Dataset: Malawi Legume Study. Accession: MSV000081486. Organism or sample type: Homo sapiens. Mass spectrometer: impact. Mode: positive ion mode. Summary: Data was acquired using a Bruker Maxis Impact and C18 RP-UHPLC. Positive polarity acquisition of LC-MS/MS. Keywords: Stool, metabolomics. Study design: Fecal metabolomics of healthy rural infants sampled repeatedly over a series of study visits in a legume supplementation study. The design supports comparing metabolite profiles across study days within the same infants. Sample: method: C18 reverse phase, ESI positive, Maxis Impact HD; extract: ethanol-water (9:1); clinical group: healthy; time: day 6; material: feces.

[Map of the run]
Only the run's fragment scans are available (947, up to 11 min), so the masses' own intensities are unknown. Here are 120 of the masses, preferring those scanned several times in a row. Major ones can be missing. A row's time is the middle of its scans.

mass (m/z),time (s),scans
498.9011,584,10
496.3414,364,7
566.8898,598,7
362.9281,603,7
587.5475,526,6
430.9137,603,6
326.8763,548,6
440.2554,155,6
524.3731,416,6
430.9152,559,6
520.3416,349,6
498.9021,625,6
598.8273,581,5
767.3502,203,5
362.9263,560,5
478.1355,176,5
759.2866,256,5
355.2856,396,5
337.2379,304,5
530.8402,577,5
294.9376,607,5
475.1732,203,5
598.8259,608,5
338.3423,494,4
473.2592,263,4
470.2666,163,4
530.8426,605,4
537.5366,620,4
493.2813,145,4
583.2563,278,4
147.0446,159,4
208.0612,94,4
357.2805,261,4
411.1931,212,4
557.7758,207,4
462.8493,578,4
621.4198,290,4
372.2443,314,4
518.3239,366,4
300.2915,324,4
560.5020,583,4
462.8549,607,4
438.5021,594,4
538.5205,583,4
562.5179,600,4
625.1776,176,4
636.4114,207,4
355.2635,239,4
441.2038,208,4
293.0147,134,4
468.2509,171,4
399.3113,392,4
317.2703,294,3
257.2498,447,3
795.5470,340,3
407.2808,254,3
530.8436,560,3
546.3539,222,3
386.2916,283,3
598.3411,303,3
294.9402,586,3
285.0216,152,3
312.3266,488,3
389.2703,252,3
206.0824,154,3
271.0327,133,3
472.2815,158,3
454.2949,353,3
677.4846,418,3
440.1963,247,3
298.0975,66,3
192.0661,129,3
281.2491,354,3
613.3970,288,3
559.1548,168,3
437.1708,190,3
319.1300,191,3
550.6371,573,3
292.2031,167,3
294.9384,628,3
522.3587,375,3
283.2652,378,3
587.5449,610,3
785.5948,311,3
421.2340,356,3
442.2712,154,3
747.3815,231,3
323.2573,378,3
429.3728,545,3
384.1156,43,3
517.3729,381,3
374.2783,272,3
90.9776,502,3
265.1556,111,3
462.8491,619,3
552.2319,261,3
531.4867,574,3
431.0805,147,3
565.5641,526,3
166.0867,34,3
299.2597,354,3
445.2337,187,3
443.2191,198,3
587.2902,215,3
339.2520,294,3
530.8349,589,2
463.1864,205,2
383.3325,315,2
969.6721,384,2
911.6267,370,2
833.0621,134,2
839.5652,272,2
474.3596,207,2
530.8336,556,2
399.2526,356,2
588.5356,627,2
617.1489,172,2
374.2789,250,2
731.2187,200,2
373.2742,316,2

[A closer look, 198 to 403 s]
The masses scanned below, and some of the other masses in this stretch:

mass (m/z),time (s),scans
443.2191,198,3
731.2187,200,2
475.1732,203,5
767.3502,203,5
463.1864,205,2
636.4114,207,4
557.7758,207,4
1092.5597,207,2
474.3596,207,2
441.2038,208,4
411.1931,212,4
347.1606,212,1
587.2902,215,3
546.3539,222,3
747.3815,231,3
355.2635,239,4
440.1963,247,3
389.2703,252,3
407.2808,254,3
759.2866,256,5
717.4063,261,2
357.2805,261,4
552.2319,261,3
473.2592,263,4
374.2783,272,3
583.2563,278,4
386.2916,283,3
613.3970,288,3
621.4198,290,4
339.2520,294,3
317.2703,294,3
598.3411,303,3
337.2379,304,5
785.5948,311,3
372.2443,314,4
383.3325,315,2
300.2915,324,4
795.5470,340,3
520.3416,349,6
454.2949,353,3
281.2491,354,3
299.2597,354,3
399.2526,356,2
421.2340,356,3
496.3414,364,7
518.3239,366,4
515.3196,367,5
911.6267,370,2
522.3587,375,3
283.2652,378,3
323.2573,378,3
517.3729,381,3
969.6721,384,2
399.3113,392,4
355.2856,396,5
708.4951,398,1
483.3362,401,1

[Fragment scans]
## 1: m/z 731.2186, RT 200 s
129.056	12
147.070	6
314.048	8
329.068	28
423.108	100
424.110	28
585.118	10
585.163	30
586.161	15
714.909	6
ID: Best ion formula, uncertain: C33H40NaO17+. A better scan would help confirm this.
Assigned peaks: 129.056 C6H9O3+; 585.118 C26H26NaO14+ (loss of C7H14O3); 585.163 C29H29O13+

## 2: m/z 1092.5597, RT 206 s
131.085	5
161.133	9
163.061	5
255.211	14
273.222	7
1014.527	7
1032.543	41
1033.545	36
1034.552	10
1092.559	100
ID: Best ion formula, uncertain: C52H86NO23+.
Assigned peaks: 131.085 C10H11+; 161.133 C12H17+; 163.061 C6H11O5+; 255.211 C19H27+; 273.222 C19H29O+; 1014.527 C50H80NO20+ (loss of C2H6O3); 1032.543 C50H82NO21+ (loss of C2H4O2); 1034.552 C50H84NO21+ (loss of C2H2O2); 1092.559 C52H86NO23+ precursor

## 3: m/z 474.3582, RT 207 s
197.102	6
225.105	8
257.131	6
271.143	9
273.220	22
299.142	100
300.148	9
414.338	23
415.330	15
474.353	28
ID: Best ion formula, uncertain: C29H48NO4+. Much of the strong signal is not assigned to this ion.

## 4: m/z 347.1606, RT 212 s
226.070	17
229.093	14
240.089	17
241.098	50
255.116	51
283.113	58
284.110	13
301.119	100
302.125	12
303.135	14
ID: C18H23N2O5+; most likely C18H22N2O5 as [M+H]+. No structure assigned.
Assigned peaks: 226.070 C10H12NO5+ (loss of C8H11N); 241.098 C14H13N2O2+ (loss of C4H10O3); 301.119 C16H17N2O4+ (loss of C2H6O); 303.135 C16H19N2O4+ (loss of C2H4O)

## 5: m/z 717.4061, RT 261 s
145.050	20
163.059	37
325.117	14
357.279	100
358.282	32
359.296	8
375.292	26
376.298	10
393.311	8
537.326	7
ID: C36H61O14+; most likely C36H60O14 as [M+H]+. No structure assigned. Class: Steroids and steroid derivatives.
Assigned peaks: 145.050 C6H9O4+; 163.059 C6H11O5+; 357.279 C24H37O2+; 359.296 C24H39O2+; 375.292 C24H39O3+; 537.326 C26H49O11+ (loss of C10H12O3)

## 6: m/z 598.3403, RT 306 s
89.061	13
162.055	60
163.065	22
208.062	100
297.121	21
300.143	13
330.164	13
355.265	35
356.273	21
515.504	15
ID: By mass alone: 89.061 C4H9O2+. Candidate ion formulas, none certain: C31H52NO8S+, score 0.13.

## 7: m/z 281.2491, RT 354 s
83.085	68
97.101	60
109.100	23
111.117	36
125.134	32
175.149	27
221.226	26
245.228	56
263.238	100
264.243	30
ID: C18H33O2+; most likely C18H32O2 as [M+H]+. No structure assigned. Class: Fatty Acyls.
Assigned peaks: 83.085 C6H11+ (loss of C12H22O2); 97.101 C7H13+ (loss of C11H20O2); 109.100 C8H13+ (loss of C10H20O2); 111.117 C8H15+ (loss of C10H18O2); 125.134 C9H17+ (loss of C9H16O2); 221.226 C16H29+ (loss of C2H4O2); 245.228 C18H29+ (loss of 2 H2O); 263.238 C18H31O+ (loss of H2O)

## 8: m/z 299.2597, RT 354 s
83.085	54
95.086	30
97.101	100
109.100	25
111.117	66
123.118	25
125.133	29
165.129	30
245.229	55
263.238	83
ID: Ion formula C18H35O3+; adduct and structure open.
Assigned peaks: 83.085 C6H11+; 95.086 C7H11+; 97.101 C7H13+; 109.100 C8H13+ (loss of C10H22O3); 111.117 C8H15+ (loss of C10H20O3); 123.118 C9H15+ (loss of C9H20O3); 125.133 C9H17+ (loss of C9H18O3); 263.238 C18H31O+ (loss of 2 H2O)

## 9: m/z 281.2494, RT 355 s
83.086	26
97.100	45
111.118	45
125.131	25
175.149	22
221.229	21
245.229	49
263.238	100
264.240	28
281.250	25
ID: Ion formula C18H33O2+; adduct and structure open. A better scan would help confirm this.
Assigned peaks: 83.086 C6H11+ (loss of C12H22O2); 97.100 C7H13+ (loss of C11H20O2); 111.118 C8H15+ (loss of C10H18O2); 263.238 C18H31O+ (loss of H2O); 281.250 C18H33O2+ precursor

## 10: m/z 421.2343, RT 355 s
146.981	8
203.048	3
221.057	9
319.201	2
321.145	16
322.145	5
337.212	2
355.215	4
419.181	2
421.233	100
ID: Tentatively Tri(butoxyethyl)phosphate, CCCCOCCOP(=O)(OCCOCCCC)OCCOCCCC (C18H39O7P, [M+Na]+). Class: Organic phosphoric acids and derivatives.
Assigned peaks: 146.981 C2H5NaO4P+; 321.145 C12H27NaO6P+ (loss of C6H12O); 337.212 C16H34O5P+ (loss of C2H5NaO2); 421.233 C18H39NaO7P+ precursor
Ranked candidates for C18H39O7P [M+Na]+: Tri(butoxyethyl)phosphate, CCCCOCCOP(=O)(OCCOCCCC)OCCOCCCC 62%; not listed 38%

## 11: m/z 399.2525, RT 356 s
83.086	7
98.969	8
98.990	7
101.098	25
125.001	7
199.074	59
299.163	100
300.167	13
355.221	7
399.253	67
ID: Elutes with scan 10, and together they fit one molecule, C18H39O7P, as [M+Na]+ there and [M+H]+ here. [M+H]+ of C18H39O7P; probably Tri(butoxyethyl)phosphate, CCCCOCCOP(=O)(OCCOCCCC)OCCOCCCC or a near isomer. Class: Organic phosphoric acids and derivatives. A better scan would help confirm this.
Assigned peaks: 83.086 C6H11+; 125.001 C2H6O4P+; 199.074 C6H16O5P+; 299.163 C12H28O6P+ (loss of C6H12O); 399.253 C18H40O7P+ precursor
Ranked candidates for C18H39O7P [M+H]+: Tri(butoxyethyl)phosphate, CCCCOCCOP(=O)(OCCOCCCC)OCCOCCCC 57%; tris[1-(2-methylpropoxy)ethyl] phosphate, CC(C)COC(C)OP(=O)(OC(C)OCC(C)C)OC(C)OCC(C)C 10%; not listed 33%

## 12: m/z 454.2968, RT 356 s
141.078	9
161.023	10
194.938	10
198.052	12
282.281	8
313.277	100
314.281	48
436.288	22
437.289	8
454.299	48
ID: Ion formula C21H45NO7P+; adduct and structure open. A better scan would help confirm this.

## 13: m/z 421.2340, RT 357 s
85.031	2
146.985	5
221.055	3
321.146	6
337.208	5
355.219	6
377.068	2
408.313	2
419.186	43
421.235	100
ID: Elutes with scan 11, and the two masses fit one molecule, C18H39O7P, as [M+H]+ there and [M+Na]+ here. That would make the ion C18H39NaO7P+.

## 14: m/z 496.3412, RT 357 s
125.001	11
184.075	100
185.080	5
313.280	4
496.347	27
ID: Best ion formula, uncertain: C24H51NO7P+. Class: Glycerophospholipids.

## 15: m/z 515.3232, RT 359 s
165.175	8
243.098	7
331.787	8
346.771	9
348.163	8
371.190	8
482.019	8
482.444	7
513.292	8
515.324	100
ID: Best ion formula, uncertain: C29H49NaO4P+. This ion alone may not settle the call.

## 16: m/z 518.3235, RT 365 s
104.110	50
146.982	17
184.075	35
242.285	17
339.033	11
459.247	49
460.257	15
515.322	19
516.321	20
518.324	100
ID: Ion formula C24H50NNaO7P+; adduct and structure open.

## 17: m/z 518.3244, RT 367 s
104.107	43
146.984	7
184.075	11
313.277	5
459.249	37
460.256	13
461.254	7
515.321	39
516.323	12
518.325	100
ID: Tentatively the lipid LPC 16:0 (C24H50NO7P, [M+Na]+).
Assigned peaks: 104.107 C5H14NO+; 146.984 C4H4O4P+; 459.249 C21H41NaO7P+ (loss of C3H9N); 518.325 C24H50NNaO7P+ precursor

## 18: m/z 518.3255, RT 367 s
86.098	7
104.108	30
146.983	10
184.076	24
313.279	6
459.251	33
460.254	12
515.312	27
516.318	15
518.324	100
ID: Tentatively the lipid LPC 16:0 (C24H50NO7P, [M+Na]+).
Assigned peaks: 104.108 C5H14NO+; 146.983 C2H5NaO4P+; 184.076 C12H10NO+; 459.251 C21H41NaO7P+ (loss of C3H9N); 518.324 C24H50NNaO7P+ precursor

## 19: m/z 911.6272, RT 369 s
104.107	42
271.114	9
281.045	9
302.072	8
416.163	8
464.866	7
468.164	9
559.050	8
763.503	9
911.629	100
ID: Best ion formula, uncertain: C45H92NaO16+. This ion alone may not settle the call.

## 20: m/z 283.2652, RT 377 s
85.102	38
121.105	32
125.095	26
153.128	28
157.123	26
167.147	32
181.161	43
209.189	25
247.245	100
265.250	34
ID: Mass differences fit 2 H2O to 247.245. By mass alone: 157.123 C9H17O2+, 153.128 C10H17O+, 85.102 C6H13+.

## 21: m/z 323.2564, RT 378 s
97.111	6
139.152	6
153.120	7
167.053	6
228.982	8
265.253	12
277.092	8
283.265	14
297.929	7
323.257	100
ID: Best ion formula, uncertain: C20H35O3+. A better scan would help confirm this.

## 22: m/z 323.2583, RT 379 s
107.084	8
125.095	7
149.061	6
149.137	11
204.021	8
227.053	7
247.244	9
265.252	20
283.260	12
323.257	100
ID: Best ion formula, uncertain: C20H35O3+.

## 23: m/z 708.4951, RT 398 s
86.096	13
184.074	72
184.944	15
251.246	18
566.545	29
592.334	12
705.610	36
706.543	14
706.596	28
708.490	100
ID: [M+H]+ of PC O-32:6, C40H70NO7P (rule-based lipid annotation).
Assigned peaks: 86.096 C5H12N+; 184.074 C5H15NO4P+; 708.490 C40H71NO7P+ precursor

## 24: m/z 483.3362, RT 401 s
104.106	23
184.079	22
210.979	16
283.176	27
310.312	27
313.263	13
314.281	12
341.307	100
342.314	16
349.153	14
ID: By mass alone: 104.106 C5H14NO+. Possible markers: 104.106 (choline).

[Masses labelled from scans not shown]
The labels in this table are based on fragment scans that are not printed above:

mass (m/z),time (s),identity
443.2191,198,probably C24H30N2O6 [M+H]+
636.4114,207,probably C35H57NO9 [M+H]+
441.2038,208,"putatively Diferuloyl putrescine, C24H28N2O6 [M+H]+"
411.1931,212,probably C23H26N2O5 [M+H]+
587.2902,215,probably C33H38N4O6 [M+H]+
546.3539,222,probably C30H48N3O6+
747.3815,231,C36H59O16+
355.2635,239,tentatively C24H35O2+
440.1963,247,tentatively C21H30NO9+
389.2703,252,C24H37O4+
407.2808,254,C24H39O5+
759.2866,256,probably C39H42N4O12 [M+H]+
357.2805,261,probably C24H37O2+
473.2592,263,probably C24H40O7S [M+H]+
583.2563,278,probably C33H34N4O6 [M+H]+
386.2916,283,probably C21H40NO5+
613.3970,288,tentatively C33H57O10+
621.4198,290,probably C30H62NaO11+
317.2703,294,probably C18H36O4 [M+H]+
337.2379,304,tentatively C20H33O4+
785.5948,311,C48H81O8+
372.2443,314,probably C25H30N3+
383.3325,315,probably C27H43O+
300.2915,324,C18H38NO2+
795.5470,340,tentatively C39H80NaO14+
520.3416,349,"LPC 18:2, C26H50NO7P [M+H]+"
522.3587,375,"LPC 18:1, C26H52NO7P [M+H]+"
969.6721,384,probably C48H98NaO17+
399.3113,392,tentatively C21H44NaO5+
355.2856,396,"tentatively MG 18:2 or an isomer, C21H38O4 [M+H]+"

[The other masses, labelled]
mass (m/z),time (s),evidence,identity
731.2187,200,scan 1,tentatively C33H40NaO17+
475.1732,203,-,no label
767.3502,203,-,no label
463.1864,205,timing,probably [M+Na]+ of the molecule that gives 441.2038 (putatively Diferuloyl putrescine)
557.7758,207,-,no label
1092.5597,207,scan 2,tentatively C52H86NO23+
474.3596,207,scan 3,tentatively C29H48NO4+ (the spectrum may be mixed)
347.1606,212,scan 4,probably C18H22N2O5 [M+H]+
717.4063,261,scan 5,probably C36H60O14 [M+H]+
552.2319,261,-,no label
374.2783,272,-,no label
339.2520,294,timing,probably [M+Na]+ of the molecule that gives 317.2703 (C18H36O4)
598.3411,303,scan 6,no label
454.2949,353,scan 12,probably C21H45NO7P+
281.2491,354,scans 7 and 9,probably C18H32O2 [M+H]+
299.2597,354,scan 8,C18H35O3+
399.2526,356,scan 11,"likely Tri(butoxyethyl)phosphate or an isomer, C18H39O7P [M+H]+, usually a lab contaminant"
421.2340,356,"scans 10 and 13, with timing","probably [M+Na]+ of the molecule that gives 399.2526 (likely Tri(butoxyethyl)phosphate or an isomer), usually a lab contaminant"
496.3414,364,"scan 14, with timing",probably [M+H]+ of the molecule that gives 518.3239 (tentatively LPC 16:0)
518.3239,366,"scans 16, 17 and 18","tentatively LPC 16:0, C24H50NO7P [M+Na]+"
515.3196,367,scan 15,tentatively C29H49NaO4P+
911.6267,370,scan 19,tentatively C45H92NaO16+
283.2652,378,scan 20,no label
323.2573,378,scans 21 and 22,tentatively C20H35O3+
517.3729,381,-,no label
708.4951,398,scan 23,"PC O-32:6, C40H70NO7P [M+H]+"
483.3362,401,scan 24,no label

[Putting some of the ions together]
- At 208 s, 2 masses probably come from one molecule, putatively Diferuloyl putrescine (C24H28N2O6): 441.2038 [M+H]+ and 463.1864 [M+Na]+.
- At 294 s, 2 masses probably come from one molecule, C18H36O4: 317.2703 [M+H]+ and 339.2520 [M+Na]+.
- At 356 s, 2 masses probably come from one molecule, likely Tri(butoxyethyl)phosphate or an isomer (C18H39O7P), usually a lab contaminant: 399.2526 [M+H]+ and 421.2340 [M+Na]+.
- At 366 s, 2 masses probably come from one molecule, tentatively LPC 16:0 (C24H50NO7P): 518.3239 [M+Na]+ and 496.3414 [M+H]+.